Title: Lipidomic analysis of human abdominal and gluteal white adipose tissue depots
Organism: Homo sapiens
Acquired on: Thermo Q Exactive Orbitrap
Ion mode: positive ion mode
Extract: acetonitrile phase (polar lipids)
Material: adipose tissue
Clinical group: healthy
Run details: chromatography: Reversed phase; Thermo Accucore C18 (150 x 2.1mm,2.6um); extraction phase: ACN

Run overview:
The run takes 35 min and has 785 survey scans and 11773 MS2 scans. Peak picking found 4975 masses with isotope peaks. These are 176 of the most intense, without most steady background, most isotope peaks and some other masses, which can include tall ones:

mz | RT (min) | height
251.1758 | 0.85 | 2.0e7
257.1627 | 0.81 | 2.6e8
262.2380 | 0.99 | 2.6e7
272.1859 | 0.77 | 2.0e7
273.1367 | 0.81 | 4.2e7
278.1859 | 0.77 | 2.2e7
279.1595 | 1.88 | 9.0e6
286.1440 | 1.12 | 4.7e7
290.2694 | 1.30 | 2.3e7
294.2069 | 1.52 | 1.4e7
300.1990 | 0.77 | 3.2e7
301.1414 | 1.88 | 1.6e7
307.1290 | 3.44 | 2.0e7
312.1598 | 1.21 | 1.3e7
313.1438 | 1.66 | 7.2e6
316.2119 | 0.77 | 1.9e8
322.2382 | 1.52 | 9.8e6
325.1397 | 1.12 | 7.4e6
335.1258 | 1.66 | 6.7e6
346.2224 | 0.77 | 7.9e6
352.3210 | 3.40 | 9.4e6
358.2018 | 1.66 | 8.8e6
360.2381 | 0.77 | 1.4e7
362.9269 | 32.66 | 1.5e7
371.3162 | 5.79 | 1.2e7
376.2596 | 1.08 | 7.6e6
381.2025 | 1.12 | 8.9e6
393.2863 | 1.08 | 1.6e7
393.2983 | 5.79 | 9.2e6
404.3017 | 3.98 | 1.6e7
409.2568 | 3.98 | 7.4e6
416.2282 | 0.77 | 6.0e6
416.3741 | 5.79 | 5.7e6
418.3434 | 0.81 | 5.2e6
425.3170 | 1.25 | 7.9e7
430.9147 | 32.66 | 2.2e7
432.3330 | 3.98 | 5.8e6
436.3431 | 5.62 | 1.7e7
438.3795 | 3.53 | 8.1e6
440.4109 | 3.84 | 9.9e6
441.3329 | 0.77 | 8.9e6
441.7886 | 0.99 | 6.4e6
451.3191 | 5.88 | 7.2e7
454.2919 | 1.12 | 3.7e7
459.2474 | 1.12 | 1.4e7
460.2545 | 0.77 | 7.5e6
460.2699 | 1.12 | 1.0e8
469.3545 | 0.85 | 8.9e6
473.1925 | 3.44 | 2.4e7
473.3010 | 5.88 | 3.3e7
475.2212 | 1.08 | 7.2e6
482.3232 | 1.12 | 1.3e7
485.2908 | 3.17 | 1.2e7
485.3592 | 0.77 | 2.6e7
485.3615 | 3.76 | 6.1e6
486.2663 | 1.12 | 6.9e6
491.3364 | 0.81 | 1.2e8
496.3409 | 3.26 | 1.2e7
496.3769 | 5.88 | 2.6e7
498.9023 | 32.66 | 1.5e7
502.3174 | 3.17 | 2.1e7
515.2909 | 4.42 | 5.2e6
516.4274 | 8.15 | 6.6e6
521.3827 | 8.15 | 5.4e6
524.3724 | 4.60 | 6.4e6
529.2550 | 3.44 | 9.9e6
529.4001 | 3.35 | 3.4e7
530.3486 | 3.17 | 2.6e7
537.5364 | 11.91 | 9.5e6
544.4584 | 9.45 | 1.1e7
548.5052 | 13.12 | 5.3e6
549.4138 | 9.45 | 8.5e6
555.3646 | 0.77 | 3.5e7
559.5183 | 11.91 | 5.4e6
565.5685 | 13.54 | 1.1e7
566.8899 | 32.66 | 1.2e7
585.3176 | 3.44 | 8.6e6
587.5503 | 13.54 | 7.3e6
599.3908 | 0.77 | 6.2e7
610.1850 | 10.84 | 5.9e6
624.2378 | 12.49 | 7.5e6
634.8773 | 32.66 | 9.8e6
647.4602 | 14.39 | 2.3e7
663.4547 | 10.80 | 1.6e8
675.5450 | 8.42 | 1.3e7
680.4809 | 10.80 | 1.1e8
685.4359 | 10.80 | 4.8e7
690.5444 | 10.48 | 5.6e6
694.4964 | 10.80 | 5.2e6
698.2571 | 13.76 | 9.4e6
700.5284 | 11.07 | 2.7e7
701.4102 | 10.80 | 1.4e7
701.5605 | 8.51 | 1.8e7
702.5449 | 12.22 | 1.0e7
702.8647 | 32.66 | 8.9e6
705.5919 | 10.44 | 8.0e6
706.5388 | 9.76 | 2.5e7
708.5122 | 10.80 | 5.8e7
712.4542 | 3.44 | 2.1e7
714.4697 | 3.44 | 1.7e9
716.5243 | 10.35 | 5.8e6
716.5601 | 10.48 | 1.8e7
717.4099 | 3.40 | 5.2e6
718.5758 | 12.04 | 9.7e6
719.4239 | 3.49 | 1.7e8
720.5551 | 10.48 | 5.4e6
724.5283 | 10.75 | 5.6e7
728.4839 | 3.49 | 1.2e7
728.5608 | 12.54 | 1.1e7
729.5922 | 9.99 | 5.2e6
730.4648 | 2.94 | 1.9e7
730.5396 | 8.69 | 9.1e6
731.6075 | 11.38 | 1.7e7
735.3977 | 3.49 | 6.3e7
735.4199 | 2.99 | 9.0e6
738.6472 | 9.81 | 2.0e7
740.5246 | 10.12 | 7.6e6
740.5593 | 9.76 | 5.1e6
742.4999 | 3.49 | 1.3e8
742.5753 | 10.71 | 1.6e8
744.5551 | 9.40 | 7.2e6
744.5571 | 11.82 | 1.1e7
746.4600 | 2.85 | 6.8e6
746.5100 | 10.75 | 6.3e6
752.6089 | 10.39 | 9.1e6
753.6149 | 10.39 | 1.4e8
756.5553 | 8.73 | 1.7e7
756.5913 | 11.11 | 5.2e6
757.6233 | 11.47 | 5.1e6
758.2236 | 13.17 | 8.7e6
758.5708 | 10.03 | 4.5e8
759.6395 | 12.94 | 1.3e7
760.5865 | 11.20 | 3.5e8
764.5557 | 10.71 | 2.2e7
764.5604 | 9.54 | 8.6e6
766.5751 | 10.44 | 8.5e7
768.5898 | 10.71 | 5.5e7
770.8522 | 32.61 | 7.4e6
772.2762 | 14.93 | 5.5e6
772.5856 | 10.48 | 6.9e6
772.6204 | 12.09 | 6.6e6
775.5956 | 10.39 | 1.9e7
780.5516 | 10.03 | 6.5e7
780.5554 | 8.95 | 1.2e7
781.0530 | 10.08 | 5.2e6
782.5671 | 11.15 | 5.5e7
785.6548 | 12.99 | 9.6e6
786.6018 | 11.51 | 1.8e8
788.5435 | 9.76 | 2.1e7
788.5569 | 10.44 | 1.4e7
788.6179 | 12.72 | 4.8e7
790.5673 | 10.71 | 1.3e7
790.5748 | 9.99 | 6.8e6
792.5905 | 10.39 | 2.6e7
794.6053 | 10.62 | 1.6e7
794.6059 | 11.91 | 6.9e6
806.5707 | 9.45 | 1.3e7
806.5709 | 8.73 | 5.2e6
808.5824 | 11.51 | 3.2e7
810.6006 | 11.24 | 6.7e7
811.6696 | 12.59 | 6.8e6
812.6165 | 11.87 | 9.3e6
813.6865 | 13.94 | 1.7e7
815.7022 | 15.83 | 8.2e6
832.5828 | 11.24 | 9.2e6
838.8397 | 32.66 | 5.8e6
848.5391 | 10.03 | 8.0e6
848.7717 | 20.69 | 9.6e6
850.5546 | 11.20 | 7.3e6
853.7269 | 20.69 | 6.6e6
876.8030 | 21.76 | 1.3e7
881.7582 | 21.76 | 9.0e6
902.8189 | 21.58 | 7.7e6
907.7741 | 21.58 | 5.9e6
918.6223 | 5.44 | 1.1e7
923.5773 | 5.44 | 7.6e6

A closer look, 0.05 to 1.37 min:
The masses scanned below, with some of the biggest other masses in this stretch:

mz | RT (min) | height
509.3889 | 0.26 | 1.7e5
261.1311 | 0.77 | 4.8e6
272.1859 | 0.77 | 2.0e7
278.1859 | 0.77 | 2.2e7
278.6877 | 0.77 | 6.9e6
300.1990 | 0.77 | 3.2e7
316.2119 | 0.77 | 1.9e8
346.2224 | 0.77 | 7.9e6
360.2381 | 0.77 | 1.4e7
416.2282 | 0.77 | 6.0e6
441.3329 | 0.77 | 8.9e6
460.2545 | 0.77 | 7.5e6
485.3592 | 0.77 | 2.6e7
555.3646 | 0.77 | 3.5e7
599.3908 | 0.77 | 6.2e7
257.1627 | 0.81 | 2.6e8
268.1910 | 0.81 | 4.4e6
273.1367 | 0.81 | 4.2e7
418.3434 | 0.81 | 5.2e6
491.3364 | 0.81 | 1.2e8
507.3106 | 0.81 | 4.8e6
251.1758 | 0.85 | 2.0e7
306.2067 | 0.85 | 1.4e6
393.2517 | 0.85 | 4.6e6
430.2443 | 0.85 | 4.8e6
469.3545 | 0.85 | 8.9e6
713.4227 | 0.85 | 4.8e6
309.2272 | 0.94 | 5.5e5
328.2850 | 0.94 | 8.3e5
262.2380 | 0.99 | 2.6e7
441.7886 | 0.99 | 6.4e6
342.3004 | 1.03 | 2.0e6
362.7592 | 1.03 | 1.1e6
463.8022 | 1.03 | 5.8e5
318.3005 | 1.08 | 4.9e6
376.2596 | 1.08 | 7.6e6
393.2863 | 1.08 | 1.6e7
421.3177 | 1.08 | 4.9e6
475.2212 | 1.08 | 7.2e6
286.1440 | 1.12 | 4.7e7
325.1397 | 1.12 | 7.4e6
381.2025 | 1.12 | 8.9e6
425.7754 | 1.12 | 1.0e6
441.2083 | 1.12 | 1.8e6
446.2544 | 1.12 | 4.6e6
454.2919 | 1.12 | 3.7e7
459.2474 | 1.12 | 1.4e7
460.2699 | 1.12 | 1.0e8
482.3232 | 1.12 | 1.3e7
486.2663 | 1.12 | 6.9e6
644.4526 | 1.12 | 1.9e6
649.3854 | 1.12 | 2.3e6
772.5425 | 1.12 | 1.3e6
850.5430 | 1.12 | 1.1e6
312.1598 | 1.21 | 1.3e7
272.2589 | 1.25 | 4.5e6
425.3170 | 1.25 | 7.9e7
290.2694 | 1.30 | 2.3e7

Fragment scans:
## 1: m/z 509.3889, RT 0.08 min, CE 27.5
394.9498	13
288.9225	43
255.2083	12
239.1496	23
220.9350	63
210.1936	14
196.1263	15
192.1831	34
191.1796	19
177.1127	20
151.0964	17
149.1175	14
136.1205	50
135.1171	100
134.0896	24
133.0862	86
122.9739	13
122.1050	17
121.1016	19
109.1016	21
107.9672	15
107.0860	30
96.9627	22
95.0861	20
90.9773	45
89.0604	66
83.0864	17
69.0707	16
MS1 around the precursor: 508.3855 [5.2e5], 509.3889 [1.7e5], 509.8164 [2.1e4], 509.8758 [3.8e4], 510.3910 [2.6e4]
C26H54NO8+; most likely C26H50O8 as [M+NH4]+. No structure assigned. The selected precursor is its M+1 isotope peak. Estimated probability 0.72.

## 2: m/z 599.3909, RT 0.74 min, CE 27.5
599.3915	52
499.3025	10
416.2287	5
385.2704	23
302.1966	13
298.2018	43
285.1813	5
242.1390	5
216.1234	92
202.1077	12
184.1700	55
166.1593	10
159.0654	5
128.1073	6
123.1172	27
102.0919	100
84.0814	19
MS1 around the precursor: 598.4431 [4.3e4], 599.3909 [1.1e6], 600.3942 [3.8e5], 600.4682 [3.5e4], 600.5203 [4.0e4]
Ranked ion formulas (unconfirmed): C31H55N2O9+ 0.67. If C31H55N2O9+: peaks explained: 499.3025 C25H43N2O8+, 416.2287 C20H34NO8+, 385.2704 C20H37N2O5+, 302.1966 C15H28NO5+, 298.2018 C16H28NO4+, 285.1813 C14H25N2O4+, 242.1390 C12H20NO4+, 216.1234 C10H18NO4+, 202.1077 C9H16NO4+, 184.1700 C11H22NO+, 166.1593 C11H20N+, 159.0654 C7H11O4+, 128.1073 C7H14NO+, 123.1172 C9H15+, 102.0919 C5H12NO+, 84.0814 C5H10N+.

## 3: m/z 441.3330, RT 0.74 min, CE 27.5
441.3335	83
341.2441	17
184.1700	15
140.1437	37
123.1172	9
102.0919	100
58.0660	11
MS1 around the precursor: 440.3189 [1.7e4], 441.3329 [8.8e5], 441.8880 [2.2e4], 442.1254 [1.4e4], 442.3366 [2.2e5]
The ion is C24H45N2O5+. Estimated probability 0.99.
Peak assignments: 441.3335 C24H45N2O5+ precursor; 341.2441 C18H33N2O4+; 184.1700 C11H22NO+; 140.1437 C9H18N+; 123.1172 C9H15+; 102.0919 C5H12NO+; 58.0660 C3H8N+

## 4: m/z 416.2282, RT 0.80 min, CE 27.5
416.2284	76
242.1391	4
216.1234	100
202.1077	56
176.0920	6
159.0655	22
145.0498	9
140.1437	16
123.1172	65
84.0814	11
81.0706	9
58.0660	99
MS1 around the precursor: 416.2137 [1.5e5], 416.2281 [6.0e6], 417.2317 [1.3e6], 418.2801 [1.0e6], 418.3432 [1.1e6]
C20H34NO8+; most likely C20H33NO8 as [M+H]+. No structure assigned. Estimated probability 0.91.
Peak assignments: 416.2284 C20H34NO8+ precursor; 242.1391 C12H20NO4+; 216.1234 C10H18NO4+; 202.1077 C9H16NO4+; 176.0920 C7H14NO4+; 159.0655 C7H11O4+; 145.0498 C6H9O4+; 140.1437 C9H18N+; 123.1172 C9H15+; 84.0814 C5H10N+; 81.0706 C6H9+; 58.0660 C3H8N+

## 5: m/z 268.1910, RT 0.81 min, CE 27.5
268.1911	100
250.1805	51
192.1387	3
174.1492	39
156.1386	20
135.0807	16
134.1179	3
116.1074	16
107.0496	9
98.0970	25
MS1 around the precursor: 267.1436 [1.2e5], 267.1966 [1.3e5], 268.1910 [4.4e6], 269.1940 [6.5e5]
C15H26NO3+; most likely C15H25NO3 as [M+H]+. No structure assigned. Estimated probability 0.99. Class: Phenol ethers.
Structure candidates for C15H25NO3 [M+H]+, most likely first: CC(O)CN(CC(C)O)CC(C)Oc1ccccc1 (in silico) 0.14; CC(O)CN(CC(C)O)C(C)COc1ccccc1 (in silico) 0.05; none of these 0.81
Peak assignments: 268.1911 C15H26NO3+ precursor; 250.1805 C15H24NO2+ (H2O lost); 192.1387 C12H18NO+ (C3H8O2 lost); 174.1492 C9H20NO2+ (C6H6O lost); 156.1386 C9H18NO+; 135.0807 C9H11O+; 134.1179 C6H16NO2+; 116.1074 C6H14NO+; 107.0496 C7H7O+; 98.0970 C6H12N+

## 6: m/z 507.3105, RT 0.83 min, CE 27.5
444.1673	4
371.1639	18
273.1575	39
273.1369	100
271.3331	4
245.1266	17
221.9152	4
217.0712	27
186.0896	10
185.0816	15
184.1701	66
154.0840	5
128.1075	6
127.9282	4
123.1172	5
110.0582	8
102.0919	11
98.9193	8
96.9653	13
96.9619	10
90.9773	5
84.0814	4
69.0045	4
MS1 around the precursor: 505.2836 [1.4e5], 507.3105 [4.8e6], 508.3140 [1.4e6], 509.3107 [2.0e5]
The ion is C28H44KN4O2+. Another ion of the same compound would help confirm this. Estimated probability 0.90.
Peak assignments: 273.1369 C14H22KN2O+; 186.0896 C7H17KNO2+; 184.1701 C11H22NO+; 128.1075 C7H14NO+; 123.1172 C9H15+; 102.0919 C5H12NO+; 84.0814 C5H10N+

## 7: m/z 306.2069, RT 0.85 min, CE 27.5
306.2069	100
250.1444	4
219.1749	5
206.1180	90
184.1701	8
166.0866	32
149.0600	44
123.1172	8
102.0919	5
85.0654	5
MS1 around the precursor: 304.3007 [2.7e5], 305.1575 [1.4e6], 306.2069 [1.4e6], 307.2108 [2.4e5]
The ion is C18H28NO3+. Estimated probability 1.00. Class: Benzene and substituted derivatives.
Peak assignments: 306.2069 C18H28NO3+ precursor; 250.1444 C14H20NO3+ (C4H8 lost); 219.1749 C15H23O+ (C3H5NO2 lost); 206.1180 C12H16NO2+; 184.1701 C11H22NO+; 166.0866 C9H12NO2+; 149.0600 C9H9O2+; 123.1172 C9H15+; 102.0919 C5H12NO+; 85.0654 C5H9O+

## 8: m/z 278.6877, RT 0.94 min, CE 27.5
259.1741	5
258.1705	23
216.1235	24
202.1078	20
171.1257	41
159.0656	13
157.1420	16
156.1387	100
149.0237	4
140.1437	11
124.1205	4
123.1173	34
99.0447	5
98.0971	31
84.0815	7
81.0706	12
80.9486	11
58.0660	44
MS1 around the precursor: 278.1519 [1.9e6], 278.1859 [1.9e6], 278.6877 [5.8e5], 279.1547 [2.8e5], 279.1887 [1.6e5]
Not annotated. The spectrum may be mixed.

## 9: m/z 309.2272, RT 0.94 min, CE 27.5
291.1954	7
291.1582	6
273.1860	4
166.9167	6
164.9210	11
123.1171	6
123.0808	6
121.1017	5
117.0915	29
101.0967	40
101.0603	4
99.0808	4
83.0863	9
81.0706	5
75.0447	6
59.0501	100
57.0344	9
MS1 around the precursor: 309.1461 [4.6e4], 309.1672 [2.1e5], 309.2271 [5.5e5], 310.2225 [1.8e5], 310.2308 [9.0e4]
C15H33O6+; most likely C15H32O6 as [M+H]+. No structure assigned. Estimated probability 0.97.
Peak assignments: 123.1171 C9H15+; 123.0808 C8H11O+; 121.1017 C9H13+; 117.0915 C6H13O2+; 101.0967 C6H13O+; 101.0603 C5H9O2+; 99.0808 C6H11O+; 83.0863 C6H11+; 81.0706 C6H9+; 75.0447 C3H7O2+; 59.0501 C3H7O+; 57.0344 C3H5O+

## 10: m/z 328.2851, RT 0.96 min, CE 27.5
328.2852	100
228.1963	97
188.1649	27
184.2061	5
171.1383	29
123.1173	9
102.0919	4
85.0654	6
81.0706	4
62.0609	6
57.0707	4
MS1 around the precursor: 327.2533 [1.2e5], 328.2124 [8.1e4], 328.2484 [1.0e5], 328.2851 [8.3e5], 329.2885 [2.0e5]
C19H38NO3+; most likely C19H37NO3 as [M+H]+. No structure assigned. Estimated probability 0.95.
Peak assignments: 328.2852 C19H38NO3+ precursor; 228.1963 C13H26NO2+; 188.1649 C10H22NO2+; 184.2061 C12H26N+; 171.1383 C10H19O2+; 123.1173 C9H15+; 102.0919 C5H12NO+; 85.0654 C5H9O+; 81.0706 C6H9+; 62.0609 C2H8NO+; 57.0707 C4H9+

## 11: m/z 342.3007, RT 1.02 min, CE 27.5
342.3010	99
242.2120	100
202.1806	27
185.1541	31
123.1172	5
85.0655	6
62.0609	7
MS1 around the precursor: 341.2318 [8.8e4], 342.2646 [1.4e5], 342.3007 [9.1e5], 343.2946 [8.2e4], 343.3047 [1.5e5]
C20H40NO3+; most likely C20H39NO3 as [M+H]+. No structure assigned. Estimated probability 0.96.
Structure candidates for C20H39NO3 [M+H]+, most likely first: CCCCCCCCC(=O)OCCN1C(C)(C)CC(O)CC1(C)C (in silico) 0.15; none of these 0.85
Peak assignments: 342.3010 C20H40NO3+ precursor; 242.2120 C14H28NO2+; 202.1806 C11H24NO2+; 185.1541 C11H21O2+; 123.1172 C9H15+; 85.0655 C5H9O+; 62.0609 C2H8NO+

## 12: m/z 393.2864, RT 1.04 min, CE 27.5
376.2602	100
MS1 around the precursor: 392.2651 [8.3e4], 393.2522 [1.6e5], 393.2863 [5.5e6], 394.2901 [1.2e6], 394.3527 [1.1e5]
The ion is C21H37N4O3+. Estimated probability 0.93.
Peak assignments: 376.2602 C21H34N3O3+ (NH3 lost)

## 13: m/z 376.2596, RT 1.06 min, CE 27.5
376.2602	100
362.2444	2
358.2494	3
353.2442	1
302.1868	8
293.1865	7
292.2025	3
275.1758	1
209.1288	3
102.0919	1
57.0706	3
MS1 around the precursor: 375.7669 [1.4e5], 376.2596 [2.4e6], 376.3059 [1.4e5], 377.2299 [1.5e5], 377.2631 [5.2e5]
Comes out with scan 12, which has this ion among its fragments, so it may be a piece formed before the scan. From this scan alone: [M+H]+ of C21H33N3O3, probably CC(C)(C)C(=O)Nc1cc(NC(=O)C(C)(C)C)cc(NC(=O)C(C)(C)C)c1. Estimated probability 0.76.
Structure candidates for C21H33N3O3 [M+H]+, most likely first: CC(C)(C)C(=O)Nc1cc(NC(=O)C(C)(C)C)cc(NC(=O)C(C)(C)C)c1 0.76; none of these 0.24
Peak assignments: 376.2602 C21H34N3O3+ precursor; 362.2444 C20H32N3O3+ (CH2 lost); 358.2494 C21H32N3O2+ (H2O lost); 302.1868 C17H24N3O2+ (C4H10O lost); 293.1865 C16H25N2O3+ (C5H9N lost); 292.2025 C16H26N3O2+ (C5H8O lost); 275.1758 C16H23N2O2+; 209.1288 C11H17N2O2+; 102.0919 C5H12NO+; 57.0706 C4H9+

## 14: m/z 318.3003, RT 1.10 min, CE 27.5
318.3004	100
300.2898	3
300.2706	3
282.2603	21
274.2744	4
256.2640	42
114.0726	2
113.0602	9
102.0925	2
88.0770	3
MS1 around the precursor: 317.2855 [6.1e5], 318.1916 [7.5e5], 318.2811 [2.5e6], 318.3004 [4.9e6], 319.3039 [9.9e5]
The ion is C18H40NO3+. Estimated probability 0.99.
Peak assignments: 318.3004 C18H40NO3+ precursor; 300.2898 C18H38NO2+ (H2O lost); 274.2744 C16H36NO2+ (C2H4O lost); 256.2640 C16H34NO+ (C2H6O2 lost); 113.0602 C6H9O2+; 102.0925 C5H12NO+

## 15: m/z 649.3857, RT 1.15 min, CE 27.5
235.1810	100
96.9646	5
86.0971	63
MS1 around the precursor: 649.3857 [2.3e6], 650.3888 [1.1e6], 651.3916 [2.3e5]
Ranked ion formulas (unconfirmed): C38H53N2O7+ 0.39. Low-mass fragments fit 86.0971 C5H12N+. Often a marker: 86.0971 (leucine or isoleucine immonium); isomers are possible.

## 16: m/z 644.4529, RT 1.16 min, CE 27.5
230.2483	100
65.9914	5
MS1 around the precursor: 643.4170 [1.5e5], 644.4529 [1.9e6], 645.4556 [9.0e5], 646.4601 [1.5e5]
Ranked ion formulas (unconfirmed): C38H62NO7+ 0.76.

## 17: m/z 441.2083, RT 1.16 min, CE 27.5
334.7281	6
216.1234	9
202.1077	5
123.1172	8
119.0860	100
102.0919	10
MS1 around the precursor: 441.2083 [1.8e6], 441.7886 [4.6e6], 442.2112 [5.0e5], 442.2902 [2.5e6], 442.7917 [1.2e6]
Ranked ion formulas (unconfirmed): C17H33N2O11+ 0.50. Low-mass fragments fit 123.1172 C9H15+, 119.0860 C9H11+, 102.0919 C5H12NO+.

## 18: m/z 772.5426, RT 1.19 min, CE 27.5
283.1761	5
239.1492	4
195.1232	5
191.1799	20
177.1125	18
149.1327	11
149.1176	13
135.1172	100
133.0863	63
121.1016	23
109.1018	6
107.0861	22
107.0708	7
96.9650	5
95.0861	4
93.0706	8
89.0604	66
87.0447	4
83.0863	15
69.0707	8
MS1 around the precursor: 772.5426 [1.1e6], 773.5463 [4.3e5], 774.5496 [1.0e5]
Tentative composition C38H78NO14+. The call may need more than this one scan. Estimated probability 0.80.
Peak assignments: 283.1761 C12H27O7+; 239.1492 C10H23O6+; 195.1232 C8H19O5+; 191.1799 C14H23+; 177.1125 C8H17O4+; 149.1327 C11H17+; 149.1176 C7H17O3+; 135.1172 C10H15+; 133.0863 C6H13O3+; 121.1016 C9H13+; 109.1018 C8H13+; 107.0861 C8H11+; 107.0708 C4H11O3+; 95.0861 C7H11+; 93.0706 C7H9+; 89.0604 C4H9O2+; 87.0447 C4H7O2+; 83.0863 C6H11+; 69.0707 C5H9+

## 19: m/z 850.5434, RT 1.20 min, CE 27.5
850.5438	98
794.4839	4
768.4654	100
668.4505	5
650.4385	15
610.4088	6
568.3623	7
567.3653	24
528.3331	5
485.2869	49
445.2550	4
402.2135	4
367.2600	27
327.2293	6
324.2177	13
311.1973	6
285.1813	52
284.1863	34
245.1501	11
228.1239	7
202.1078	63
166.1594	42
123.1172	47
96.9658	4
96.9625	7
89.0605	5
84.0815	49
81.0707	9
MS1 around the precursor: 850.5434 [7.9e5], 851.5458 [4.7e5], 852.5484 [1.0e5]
Low-mass fragments fit 166.1594 C11H20N+, 123.1172 C9H15+.

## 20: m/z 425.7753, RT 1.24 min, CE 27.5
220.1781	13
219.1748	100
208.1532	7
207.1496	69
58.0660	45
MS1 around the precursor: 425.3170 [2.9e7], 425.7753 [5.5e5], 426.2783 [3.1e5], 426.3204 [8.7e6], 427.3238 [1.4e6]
Reads as multiply charged ion. Another ion of the same compound would help confirm this. Estimated probability 0.90. The spectrum may be mixed.

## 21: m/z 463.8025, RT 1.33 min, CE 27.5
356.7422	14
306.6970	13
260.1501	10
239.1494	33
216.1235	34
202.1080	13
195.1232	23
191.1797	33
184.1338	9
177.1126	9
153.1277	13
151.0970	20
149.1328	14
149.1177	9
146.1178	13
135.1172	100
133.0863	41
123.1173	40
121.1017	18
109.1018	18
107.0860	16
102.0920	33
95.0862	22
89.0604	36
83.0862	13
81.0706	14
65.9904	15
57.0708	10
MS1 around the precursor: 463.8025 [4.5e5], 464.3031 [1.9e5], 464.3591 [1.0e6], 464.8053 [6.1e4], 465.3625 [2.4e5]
Low-mass fragments fit 153.1277 C10H17O+, 151.0970 C6H15O4+, 149.1328 C11H17+, 149.1177 C7H17O3+, 146.1178 C7H16NO2+, 135.1172 C10H15+, 133.0863 C6H13O3+, 123.1173 C9H15+, 121.1017 C9H13+, 109.1018 C8H13+, 107.0860 C8H11+, 102.0920 C5H12NO+, 95.0862 C7H11+, 89.0604 C4H9O2+, 83.0862 C6H11+. Often a marker: 133.0863 (polyethylene glycol unit), 89.0604 (polyethylene glycol unit); isomers are possible.

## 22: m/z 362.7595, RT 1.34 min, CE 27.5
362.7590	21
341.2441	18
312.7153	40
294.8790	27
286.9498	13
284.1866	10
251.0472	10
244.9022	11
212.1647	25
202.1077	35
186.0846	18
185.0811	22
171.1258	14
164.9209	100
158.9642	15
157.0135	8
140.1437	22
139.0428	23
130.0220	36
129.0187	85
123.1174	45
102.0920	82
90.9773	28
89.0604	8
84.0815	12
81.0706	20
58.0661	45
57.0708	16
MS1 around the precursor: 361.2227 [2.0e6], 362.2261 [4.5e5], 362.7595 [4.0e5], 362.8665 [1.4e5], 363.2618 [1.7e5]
Low-mass fragments fit 157.0135 C6H5O5+, 140.1437 C9H18N+, 129.0187 C5H5O4+, 123.1174 C9H15+, 102.0920 C5H12NO+, 89.0604 C4H9O2+, 81.0706 C6H9+.

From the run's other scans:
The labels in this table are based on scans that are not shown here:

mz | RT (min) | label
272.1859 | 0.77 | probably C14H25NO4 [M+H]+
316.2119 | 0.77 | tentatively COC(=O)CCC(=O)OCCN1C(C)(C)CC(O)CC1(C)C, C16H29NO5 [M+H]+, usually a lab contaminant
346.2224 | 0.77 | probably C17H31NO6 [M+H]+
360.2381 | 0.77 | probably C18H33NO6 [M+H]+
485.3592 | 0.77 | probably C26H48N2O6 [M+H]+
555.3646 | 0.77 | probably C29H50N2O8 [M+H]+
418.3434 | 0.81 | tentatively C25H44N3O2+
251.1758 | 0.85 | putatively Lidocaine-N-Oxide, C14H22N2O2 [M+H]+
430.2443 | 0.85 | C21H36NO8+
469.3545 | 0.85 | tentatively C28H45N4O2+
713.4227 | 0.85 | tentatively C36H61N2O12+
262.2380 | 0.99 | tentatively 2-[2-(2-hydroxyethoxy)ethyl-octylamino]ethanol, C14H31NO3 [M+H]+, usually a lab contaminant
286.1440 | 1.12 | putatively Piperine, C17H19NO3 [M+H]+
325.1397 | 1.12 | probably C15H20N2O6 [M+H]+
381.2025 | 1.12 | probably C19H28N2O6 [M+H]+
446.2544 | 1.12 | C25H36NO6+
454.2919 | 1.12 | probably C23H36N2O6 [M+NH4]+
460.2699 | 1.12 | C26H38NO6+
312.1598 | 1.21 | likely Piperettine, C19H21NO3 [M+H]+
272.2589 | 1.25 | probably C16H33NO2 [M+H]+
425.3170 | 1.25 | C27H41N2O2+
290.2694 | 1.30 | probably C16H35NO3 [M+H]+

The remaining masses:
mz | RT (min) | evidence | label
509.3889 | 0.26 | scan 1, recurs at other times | perhaps an isotope peak of C26H54NO8+ (perhaps background, or a peak's tail)
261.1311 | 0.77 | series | probably an ethoxylated polymer, in a series with steps of C2H4O
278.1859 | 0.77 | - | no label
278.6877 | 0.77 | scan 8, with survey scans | probably an isotope peak of 278.1859
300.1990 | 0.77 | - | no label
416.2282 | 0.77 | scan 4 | probably C20H33NO8 [M+H]+
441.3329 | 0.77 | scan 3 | C24H45N2O5+
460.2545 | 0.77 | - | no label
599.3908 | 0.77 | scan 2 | no label
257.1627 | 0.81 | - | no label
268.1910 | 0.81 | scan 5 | probably C15H25NO3 [M+H]+
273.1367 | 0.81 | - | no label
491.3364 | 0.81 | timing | probably [M+Na]+ of the molecule that gives 469.3545 (tentatively C28H44N4O2)
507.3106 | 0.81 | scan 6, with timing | probably [M+K]+ of the molecule that gives 469.3545 (tentatively C28H44N4O2)
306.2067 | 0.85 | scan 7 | C18H28NO3+
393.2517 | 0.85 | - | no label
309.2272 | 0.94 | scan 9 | probably C15H32O6 [M+H]+
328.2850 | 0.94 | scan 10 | probably C19H37NO3 [M+H]+
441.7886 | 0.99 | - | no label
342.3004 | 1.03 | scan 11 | probably C20H39NO3 [M+H]+
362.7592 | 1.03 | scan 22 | no label
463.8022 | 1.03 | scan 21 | no label
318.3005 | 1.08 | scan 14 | C18H40NO3+
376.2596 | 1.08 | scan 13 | likely CC(C)(C)C(=O)Nc1cc(NC(=O)C(C)(C)C)cc(NC(=O)C(C)(C)C)c1, C21H33N3O3 [M+H]+, usually a lab contaminant
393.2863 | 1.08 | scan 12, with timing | probably [M+NH4]+ of the molecule that gives 376.2596 (C21H33N3O3), usually a lab contaminant
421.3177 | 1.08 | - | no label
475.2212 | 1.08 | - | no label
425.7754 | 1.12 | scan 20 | probably a multiply charged ion
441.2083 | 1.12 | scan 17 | no label
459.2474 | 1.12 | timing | probably [M+Na]+ of the molecule that gives 454.2919 (C23H36N2O6)
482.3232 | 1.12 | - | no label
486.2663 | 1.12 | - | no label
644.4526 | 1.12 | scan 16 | no label
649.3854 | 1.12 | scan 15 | no label
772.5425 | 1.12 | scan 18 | tentatively C38H78NO14+, in a PEG-type series, so probably a contaminant
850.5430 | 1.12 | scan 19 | no label

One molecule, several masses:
- At 0.85 min, 3 masses probably come from one molecule, C28H44N4O2: 469.3545 [M+H]+, 491.3364 [M+Na]+ and 507.3106 [M+K]+.
- At 1.08 min, 2 masses probably come from one molecule, likely CC(C)(C)C(=O)Nc1cc(NC(=O)C(C)(C)C)cc(NC(=O)C(C)(C)C)c1 (C21H33N3O3), usually a lab contaminant: 376.2596 [M+H]+ and 393.2863 [M+NH4]+.
- At 1.12 min, 2 masses probably come from one molecule, C23H36N2O6: 454.2919 [M+NH4]+ and 459.2474 [M+Na]+.